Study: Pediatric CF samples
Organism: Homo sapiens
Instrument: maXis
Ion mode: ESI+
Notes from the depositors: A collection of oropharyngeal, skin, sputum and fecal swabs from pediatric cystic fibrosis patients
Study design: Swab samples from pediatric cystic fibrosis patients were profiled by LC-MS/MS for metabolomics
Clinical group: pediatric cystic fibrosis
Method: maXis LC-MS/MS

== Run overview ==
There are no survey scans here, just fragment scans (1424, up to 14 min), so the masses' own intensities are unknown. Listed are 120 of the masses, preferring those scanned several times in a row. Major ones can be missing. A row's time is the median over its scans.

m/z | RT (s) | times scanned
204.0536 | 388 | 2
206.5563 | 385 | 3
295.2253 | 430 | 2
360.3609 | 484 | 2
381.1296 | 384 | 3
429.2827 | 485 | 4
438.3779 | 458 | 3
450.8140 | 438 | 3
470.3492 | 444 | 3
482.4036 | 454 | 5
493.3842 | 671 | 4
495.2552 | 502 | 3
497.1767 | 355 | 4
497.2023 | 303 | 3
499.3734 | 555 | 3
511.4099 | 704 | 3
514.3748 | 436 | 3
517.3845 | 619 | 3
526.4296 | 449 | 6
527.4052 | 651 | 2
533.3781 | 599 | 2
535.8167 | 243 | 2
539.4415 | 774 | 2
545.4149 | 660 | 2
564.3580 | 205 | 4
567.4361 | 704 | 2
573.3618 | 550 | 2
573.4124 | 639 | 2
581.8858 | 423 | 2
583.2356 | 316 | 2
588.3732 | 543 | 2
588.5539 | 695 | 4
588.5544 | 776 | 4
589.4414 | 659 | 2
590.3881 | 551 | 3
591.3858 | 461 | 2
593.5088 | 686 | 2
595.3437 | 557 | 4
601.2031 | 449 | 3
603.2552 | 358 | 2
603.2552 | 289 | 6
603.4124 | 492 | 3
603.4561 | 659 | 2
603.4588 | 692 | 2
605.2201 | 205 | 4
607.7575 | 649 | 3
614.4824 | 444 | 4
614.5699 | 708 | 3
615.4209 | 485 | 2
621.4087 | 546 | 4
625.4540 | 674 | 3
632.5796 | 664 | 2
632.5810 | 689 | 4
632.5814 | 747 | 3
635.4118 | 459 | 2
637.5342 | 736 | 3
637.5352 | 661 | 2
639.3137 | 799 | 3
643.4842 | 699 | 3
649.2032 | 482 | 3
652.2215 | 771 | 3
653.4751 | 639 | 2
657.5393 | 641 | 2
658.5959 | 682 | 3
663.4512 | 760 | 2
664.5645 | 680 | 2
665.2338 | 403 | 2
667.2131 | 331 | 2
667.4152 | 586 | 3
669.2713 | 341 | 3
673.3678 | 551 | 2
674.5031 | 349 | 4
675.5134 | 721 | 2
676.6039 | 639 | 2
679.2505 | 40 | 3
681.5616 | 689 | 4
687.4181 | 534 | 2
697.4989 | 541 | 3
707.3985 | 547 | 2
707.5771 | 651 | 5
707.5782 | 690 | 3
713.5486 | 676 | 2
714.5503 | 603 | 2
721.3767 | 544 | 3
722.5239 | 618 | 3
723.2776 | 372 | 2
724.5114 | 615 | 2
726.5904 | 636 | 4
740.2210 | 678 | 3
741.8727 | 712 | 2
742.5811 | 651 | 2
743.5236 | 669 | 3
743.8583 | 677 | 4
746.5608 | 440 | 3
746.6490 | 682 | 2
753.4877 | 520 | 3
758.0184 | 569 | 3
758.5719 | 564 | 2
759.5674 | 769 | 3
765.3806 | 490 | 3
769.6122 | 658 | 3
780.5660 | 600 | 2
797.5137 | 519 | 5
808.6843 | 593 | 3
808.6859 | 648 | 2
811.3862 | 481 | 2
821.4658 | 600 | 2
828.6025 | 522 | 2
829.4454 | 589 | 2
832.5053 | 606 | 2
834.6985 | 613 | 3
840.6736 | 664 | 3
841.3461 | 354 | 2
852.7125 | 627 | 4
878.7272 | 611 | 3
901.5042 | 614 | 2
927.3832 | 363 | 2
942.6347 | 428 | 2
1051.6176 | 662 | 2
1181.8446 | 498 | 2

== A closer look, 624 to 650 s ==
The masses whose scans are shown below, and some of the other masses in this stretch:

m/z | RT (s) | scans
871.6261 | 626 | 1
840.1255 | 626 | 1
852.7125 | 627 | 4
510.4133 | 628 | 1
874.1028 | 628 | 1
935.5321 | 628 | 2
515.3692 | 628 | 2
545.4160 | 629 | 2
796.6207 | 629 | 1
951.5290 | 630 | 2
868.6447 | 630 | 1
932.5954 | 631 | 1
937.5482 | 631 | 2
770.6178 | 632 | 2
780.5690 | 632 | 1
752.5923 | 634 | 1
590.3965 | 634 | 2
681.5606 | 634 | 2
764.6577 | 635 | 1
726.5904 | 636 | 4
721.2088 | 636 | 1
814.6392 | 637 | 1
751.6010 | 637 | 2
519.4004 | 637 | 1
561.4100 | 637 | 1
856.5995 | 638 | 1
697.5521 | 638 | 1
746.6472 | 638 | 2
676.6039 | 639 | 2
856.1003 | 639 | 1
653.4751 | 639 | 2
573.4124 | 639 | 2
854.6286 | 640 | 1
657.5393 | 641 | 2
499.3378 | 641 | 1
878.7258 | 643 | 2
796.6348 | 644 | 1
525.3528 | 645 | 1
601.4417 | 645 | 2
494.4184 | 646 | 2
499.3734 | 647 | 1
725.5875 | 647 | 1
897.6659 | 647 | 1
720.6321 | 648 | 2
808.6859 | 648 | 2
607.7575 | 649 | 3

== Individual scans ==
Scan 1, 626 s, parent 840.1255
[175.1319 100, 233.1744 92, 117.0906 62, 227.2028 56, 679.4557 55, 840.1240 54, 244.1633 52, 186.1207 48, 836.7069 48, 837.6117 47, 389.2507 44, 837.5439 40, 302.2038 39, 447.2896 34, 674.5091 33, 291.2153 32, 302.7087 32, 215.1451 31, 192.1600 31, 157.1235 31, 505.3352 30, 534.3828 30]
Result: Fragments with one fitting formula: 117.0906 C6H13O2+.

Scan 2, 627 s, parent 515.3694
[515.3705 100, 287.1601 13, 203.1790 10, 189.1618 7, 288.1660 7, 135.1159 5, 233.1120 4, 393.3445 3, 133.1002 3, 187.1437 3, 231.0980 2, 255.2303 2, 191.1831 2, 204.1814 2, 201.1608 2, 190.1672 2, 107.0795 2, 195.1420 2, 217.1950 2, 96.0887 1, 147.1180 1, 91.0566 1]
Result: Tentative composition C30H52NaO5+. A better scan would help confirm this. Confidence 0.71.
Chance of each structure for C30H52O5 [M+Na]+: 2-[2-(2-phenylmethoxypropoxy)propoxy]propyl tetradecanoate, CCCCCCCCCCCCCC(=O)OCC(C)OCC(C)OCC(C)OCc1ccccc1 (0.08); CCCCCCCCCCCCCC(=O)OC1CCC2(CO2)C(C2(C)OC2CC=C(C)C)C1OC (in silico) (0.08); other (0.84)

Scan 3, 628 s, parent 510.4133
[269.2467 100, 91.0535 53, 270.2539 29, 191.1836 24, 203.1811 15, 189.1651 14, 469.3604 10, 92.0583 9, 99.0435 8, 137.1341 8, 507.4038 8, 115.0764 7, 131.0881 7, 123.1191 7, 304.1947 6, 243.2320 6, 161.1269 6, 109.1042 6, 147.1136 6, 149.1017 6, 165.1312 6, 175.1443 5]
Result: Tentative composition C30H56NO5+. Confidence 0.81.

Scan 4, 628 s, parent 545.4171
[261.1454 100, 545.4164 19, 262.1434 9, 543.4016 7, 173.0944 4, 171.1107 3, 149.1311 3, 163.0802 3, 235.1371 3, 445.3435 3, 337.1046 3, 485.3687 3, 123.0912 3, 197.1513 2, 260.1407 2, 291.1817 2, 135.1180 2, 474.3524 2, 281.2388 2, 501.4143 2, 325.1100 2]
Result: Ion C32H58NaO5+, likely [M+Na]+ of C32H58O5; structure open. Confidence 0.85.
Chance of each structure for C32H58O5 [M+Na]+: CCCCCCCCCCCCCCCCCC(=O)OC1CCC(C)C23OC(C)C(CC(O)C12C)C3O (in silico) (0.04); CCCCCCCCCCCCCCCCCC(=O)OC1CCC(O)C2CC(=O)OC(C)CCCCC12 (in silico) (0.03); CCCCCCCCCCCCCCCCCOC1OC2OC3(C)CCC4C(C)CCC(C1C)C24OO3 (in silico) (0.03); other (0.90)

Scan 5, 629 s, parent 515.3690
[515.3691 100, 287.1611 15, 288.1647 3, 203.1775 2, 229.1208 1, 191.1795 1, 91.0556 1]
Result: Peaks explained: 287.1611 C16H24NaO3+, 229.1208 C15H17O2+, 191.1795 C14H23+. Ion C30H52NaO5+, likely [M+Na]+ of C30H52O5; structure open. Confidence 0.71.
Chance of each structure for C30H52O5 [M+Na]+: 2-[2-(2-phenylmethoxypropoxy)propoxy]propyl tetradecanoate, CCCCCCCCCCCCCC(=O)OCC(C)OCC(C)OCC(C)OCc1ccccc1 (0.13); CCCCCCCCCCCCCC(=O)OC1CCC2(CO2)C(C2(C)OC2CC=C(C)C)C1OC (in silico) (0.12); other (0.75)

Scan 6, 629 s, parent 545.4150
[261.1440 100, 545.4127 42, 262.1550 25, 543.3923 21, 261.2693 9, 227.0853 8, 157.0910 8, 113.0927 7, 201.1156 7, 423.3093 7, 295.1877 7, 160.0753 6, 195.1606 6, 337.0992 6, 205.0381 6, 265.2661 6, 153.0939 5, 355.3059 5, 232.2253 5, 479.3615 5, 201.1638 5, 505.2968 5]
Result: Ion C32H58NaO5+, likely [M+Na]+ of C32H58O5; structure open. A better scan would help confirm this. Confidence 0.82.

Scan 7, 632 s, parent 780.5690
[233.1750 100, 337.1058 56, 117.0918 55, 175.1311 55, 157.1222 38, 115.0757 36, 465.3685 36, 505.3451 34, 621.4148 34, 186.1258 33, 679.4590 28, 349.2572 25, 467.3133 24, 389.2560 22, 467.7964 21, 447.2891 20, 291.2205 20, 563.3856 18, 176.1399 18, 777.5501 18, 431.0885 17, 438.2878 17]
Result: Fragments with one fitting formula: 157.1222 C9H17O2+, 115.0757 C6H11O2+.

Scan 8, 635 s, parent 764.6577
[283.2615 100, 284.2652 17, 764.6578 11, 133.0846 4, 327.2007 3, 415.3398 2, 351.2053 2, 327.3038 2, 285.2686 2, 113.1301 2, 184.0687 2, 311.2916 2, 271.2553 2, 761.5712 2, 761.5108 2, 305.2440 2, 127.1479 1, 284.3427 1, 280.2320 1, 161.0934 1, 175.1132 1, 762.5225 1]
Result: [M+NH4]+ of C43H86O9; a weak lead is CCCCCCCCCCCCCCCC(=O)OCCOCCOCCOCCOCCOCCOCCOCCCCCCCCCCCCC or something close to it. Confidence 0.52.

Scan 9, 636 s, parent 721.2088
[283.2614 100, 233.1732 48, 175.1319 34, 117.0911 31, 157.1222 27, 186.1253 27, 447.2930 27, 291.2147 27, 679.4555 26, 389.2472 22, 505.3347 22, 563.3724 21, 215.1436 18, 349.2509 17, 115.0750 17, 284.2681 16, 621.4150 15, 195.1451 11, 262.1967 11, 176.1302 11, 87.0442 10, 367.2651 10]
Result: Fragments with one fitting formula: 157.1222 C9H17O2+, 117.0911 C6H13O2+, 115.0750 C6H11O2+, 87.0442 C4H7O2+.

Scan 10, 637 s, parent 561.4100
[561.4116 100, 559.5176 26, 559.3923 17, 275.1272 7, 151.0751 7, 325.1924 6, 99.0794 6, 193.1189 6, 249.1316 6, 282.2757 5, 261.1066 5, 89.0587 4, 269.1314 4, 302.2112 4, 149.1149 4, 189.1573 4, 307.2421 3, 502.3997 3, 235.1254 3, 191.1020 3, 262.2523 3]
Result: Tentative composition C34H57O6+. A better scan would help confirm this.

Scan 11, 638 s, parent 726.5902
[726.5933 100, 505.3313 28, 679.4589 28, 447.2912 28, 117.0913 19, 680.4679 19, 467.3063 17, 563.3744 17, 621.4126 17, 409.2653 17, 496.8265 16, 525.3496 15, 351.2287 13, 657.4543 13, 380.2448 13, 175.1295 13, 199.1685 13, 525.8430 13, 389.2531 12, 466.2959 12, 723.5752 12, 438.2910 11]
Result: Fragments with one fitting formula: 117.0913 C6H13O2+.

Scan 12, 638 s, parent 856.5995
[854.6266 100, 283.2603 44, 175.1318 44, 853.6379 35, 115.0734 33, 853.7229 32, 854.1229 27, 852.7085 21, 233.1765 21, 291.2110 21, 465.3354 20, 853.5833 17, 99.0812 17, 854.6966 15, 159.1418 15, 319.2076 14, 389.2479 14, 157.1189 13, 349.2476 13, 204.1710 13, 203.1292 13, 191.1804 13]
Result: No annotation.

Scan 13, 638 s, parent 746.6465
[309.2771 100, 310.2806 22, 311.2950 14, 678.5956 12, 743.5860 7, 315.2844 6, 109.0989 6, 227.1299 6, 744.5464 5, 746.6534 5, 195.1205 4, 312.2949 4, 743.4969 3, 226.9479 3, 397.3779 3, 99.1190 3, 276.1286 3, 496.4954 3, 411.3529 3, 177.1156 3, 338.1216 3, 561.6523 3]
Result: Tentative composition C43H88NO8+. This ion alone may not settle the call. Confidence 0.66.

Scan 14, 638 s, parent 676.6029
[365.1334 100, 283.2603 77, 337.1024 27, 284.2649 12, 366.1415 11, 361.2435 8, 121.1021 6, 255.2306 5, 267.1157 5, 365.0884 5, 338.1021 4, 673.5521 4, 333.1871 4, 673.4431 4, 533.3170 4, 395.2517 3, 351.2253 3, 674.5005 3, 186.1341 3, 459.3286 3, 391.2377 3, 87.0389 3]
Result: Tentative composition C39H82NO7+.

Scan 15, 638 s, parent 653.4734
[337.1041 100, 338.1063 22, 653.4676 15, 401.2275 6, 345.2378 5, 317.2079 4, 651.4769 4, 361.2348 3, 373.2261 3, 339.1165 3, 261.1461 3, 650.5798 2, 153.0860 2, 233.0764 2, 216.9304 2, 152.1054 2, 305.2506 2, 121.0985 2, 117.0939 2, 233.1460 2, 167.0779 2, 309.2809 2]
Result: Tentative composition C39H66NaO6+. This ion alone may not settle the call.

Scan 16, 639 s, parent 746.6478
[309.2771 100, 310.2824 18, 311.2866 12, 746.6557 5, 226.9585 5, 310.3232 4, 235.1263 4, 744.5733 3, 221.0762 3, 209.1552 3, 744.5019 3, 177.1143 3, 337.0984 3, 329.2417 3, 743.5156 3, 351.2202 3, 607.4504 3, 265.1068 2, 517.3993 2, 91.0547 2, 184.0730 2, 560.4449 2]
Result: Tentative composition C43H88NO8+. This ion alone may not settle the call. Confidence 0.69.

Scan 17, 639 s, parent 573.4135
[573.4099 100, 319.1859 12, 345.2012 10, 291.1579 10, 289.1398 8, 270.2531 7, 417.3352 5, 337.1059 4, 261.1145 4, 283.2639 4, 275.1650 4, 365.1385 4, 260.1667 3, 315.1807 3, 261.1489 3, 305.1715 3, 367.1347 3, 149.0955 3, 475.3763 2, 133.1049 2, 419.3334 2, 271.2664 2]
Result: Tentative composition C33H58NaO6+. A better scan would help confirm this. Confidence 0.78.

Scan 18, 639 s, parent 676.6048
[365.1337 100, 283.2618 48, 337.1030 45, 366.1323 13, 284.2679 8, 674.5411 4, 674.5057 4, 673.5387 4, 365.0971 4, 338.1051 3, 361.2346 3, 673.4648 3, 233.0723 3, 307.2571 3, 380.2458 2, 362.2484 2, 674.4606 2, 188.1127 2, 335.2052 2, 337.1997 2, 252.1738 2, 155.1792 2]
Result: Tentative composition C39H82NO7+.

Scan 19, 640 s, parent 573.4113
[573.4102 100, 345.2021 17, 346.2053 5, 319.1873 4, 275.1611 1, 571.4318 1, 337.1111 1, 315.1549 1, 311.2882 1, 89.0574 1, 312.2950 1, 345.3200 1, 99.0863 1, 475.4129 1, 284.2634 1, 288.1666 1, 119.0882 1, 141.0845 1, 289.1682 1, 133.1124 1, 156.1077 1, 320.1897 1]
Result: Tentative composition C33H58NaO6+. Confidence 0.80.

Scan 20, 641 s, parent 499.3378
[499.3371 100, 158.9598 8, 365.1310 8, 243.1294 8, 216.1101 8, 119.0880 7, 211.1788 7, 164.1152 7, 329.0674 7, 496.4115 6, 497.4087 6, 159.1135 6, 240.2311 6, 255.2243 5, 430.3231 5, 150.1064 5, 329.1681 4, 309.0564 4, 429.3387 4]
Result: Tentative composition C29H48NaO5+. This ion alone may not settle the call.

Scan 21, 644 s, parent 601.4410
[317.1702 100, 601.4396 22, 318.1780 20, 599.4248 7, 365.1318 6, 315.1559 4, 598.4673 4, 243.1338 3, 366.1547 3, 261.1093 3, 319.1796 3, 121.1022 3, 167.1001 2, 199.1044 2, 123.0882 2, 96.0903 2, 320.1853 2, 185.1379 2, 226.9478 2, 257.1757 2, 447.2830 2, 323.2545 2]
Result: Tentative composition C37H61O6+. A better scan would help confirm this. Much of the strong signal is not assigned to this ion.

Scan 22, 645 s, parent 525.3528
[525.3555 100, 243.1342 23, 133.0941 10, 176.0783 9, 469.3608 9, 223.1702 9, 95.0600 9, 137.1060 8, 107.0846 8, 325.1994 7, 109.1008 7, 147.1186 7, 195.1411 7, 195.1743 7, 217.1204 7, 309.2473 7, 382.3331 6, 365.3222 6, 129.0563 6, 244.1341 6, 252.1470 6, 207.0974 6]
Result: Tentative composition C31H50NaO5+. A better scan would help confirm this.

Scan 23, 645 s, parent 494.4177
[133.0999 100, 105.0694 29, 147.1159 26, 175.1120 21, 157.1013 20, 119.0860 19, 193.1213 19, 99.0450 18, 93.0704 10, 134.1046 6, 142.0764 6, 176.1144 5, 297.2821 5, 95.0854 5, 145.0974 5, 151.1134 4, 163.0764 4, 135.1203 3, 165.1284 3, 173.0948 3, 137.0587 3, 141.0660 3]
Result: Tentative composition C30H56NO4+. A better scan would help confirm this. Confidence 0.74.
Chance of each structure for C30H52O4 [M+NH4]+: MOGROL, CC(CCC(O)C(C)(C)O)C1CCC2(C)C3CC=C4C(CCC(O)C4(C)C)C3(C)C(O)CC12C (0.12); other (0.88)

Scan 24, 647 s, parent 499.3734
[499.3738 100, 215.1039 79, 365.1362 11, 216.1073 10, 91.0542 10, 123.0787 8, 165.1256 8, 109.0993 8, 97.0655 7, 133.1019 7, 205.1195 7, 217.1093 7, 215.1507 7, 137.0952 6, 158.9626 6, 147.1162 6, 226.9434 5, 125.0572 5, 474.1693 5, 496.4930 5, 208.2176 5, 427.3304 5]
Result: Tentative composition C30H52NaO4+. Confidence 0.89.
Chance of each structure for C30H52O4 [M+Na]+: Protopanaxatriol, CC(C)=CCCC(C)(O)C1CCC2(C)C1C(O)CC1C3(C)CCC(O)C(C)(C)C3C(O)CC12C (0.16); Panaxatriol, CC1(C)CCCC(C)(C2CCC3(C)C2C(O)CC2C4(C)CCC(O)C(C)(C)C4C(O)CC23C)O1 (0.04); other (0.80)

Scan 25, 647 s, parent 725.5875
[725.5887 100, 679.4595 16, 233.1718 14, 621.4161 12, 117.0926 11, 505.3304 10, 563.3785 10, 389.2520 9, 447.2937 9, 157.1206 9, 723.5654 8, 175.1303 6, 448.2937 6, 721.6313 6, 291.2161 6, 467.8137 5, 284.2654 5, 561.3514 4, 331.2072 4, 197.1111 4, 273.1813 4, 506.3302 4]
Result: Tentative composition C41H82NaO8+. This ion alone may not settle the call.

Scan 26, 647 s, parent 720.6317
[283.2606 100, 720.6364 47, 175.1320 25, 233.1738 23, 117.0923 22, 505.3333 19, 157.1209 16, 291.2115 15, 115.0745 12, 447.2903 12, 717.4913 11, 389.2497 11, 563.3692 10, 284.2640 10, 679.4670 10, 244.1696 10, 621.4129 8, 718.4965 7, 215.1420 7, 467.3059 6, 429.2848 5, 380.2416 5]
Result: Tentative composition C41H86NO8+. A better scan would help confirm this.

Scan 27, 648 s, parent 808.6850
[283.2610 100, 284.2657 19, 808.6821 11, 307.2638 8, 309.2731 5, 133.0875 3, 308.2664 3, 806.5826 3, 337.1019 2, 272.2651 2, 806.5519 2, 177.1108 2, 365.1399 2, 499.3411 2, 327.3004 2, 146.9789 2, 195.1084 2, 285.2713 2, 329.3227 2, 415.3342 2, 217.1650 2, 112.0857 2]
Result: [M+NH4]+ of C45H90O10; probably CCCCCCCCCCCCCCCC(=O)OCCOCCOCCOCCOCCOCCOCCOCCOCCCCCCCCCCCCC or a near isomer. Confidence 0.71.

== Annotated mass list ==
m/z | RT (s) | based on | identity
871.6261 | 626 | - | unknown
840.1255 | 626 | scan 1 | unknown
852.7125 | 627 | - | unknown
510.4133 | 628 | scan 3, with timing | probably [M+NH4]+ of the molecule that gives 515.3692 (C30H52O5)
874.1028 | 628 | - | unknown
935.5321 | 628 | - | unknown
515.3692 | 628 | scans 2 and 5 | probably C30H52O5 [M+Na]+
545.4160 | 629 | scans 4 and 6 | probably C32H58O5 [M+Na]+
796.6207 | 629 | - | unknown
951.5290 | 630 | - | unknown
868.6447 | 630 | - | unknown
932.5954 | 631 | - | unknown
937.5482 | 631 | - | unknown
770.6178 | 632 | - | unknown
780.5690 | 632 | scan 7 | unknown
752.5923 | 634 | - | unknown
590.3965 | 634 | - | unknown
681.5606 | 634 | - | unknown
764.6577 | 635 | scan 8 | tentatively CCCCCCCCCCCCCCCC(=O)OCCOCCOCCOCCOCCOCCOCCOCCCCCCCCCCCCC or an isomer, C43H86O9 [M+NH4]+, usually a lab contaminant
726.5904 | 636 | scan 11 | unknown
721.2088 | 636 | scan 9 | unknown
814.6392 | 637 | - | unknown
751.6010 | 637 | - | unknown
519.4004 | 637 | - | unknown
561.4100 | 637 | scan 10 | tentatively C34H57O6+
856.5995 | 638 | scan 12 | unknown
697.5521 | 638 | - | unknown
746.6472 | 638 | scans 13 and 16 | tentatively C43H88NO8+
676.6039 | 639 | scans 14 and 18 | tentatively C39H82NO7+
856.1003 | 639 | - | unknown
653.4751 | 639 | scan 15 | tentatively C39H66NaO6+
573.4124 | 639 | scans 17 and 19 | tentatively C33H58NaO6+
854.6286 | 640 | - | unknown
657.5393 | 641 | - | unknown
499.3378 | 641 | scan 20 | tentatively C29H48NaO5+
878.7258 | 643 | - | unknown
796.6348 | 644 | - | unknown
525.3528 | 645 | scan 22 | tentatively C31H50NaO5+
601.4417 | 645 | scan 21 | tentatively C37H61O6+ (the spectrum may be mixed)
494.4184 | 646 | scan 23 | tentatively C30H56NO4+
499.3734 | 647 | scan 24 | tentatively C30H52NaO4+
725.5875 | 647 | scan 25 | tentatively C41H82NaO8+
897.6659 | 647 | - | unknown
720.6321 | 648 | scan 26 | tentatively C41H86NO8+
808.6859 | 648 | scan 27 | likely CCCCCCCCCCCCCCCC(=O)OCCOCCOCCOCCOCCOCCOCCOCCOCCCCCCCCCCCCC or an isomer, C45H90O10 [M+NH4]+, usually a lab contaminant
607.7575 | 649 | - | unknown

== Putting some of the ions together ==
- At 628 s, 2 masses probably come from one molecule, C30H52O5: 515.3692 [M+Na]+ and 510.4133 [M+NH4]+.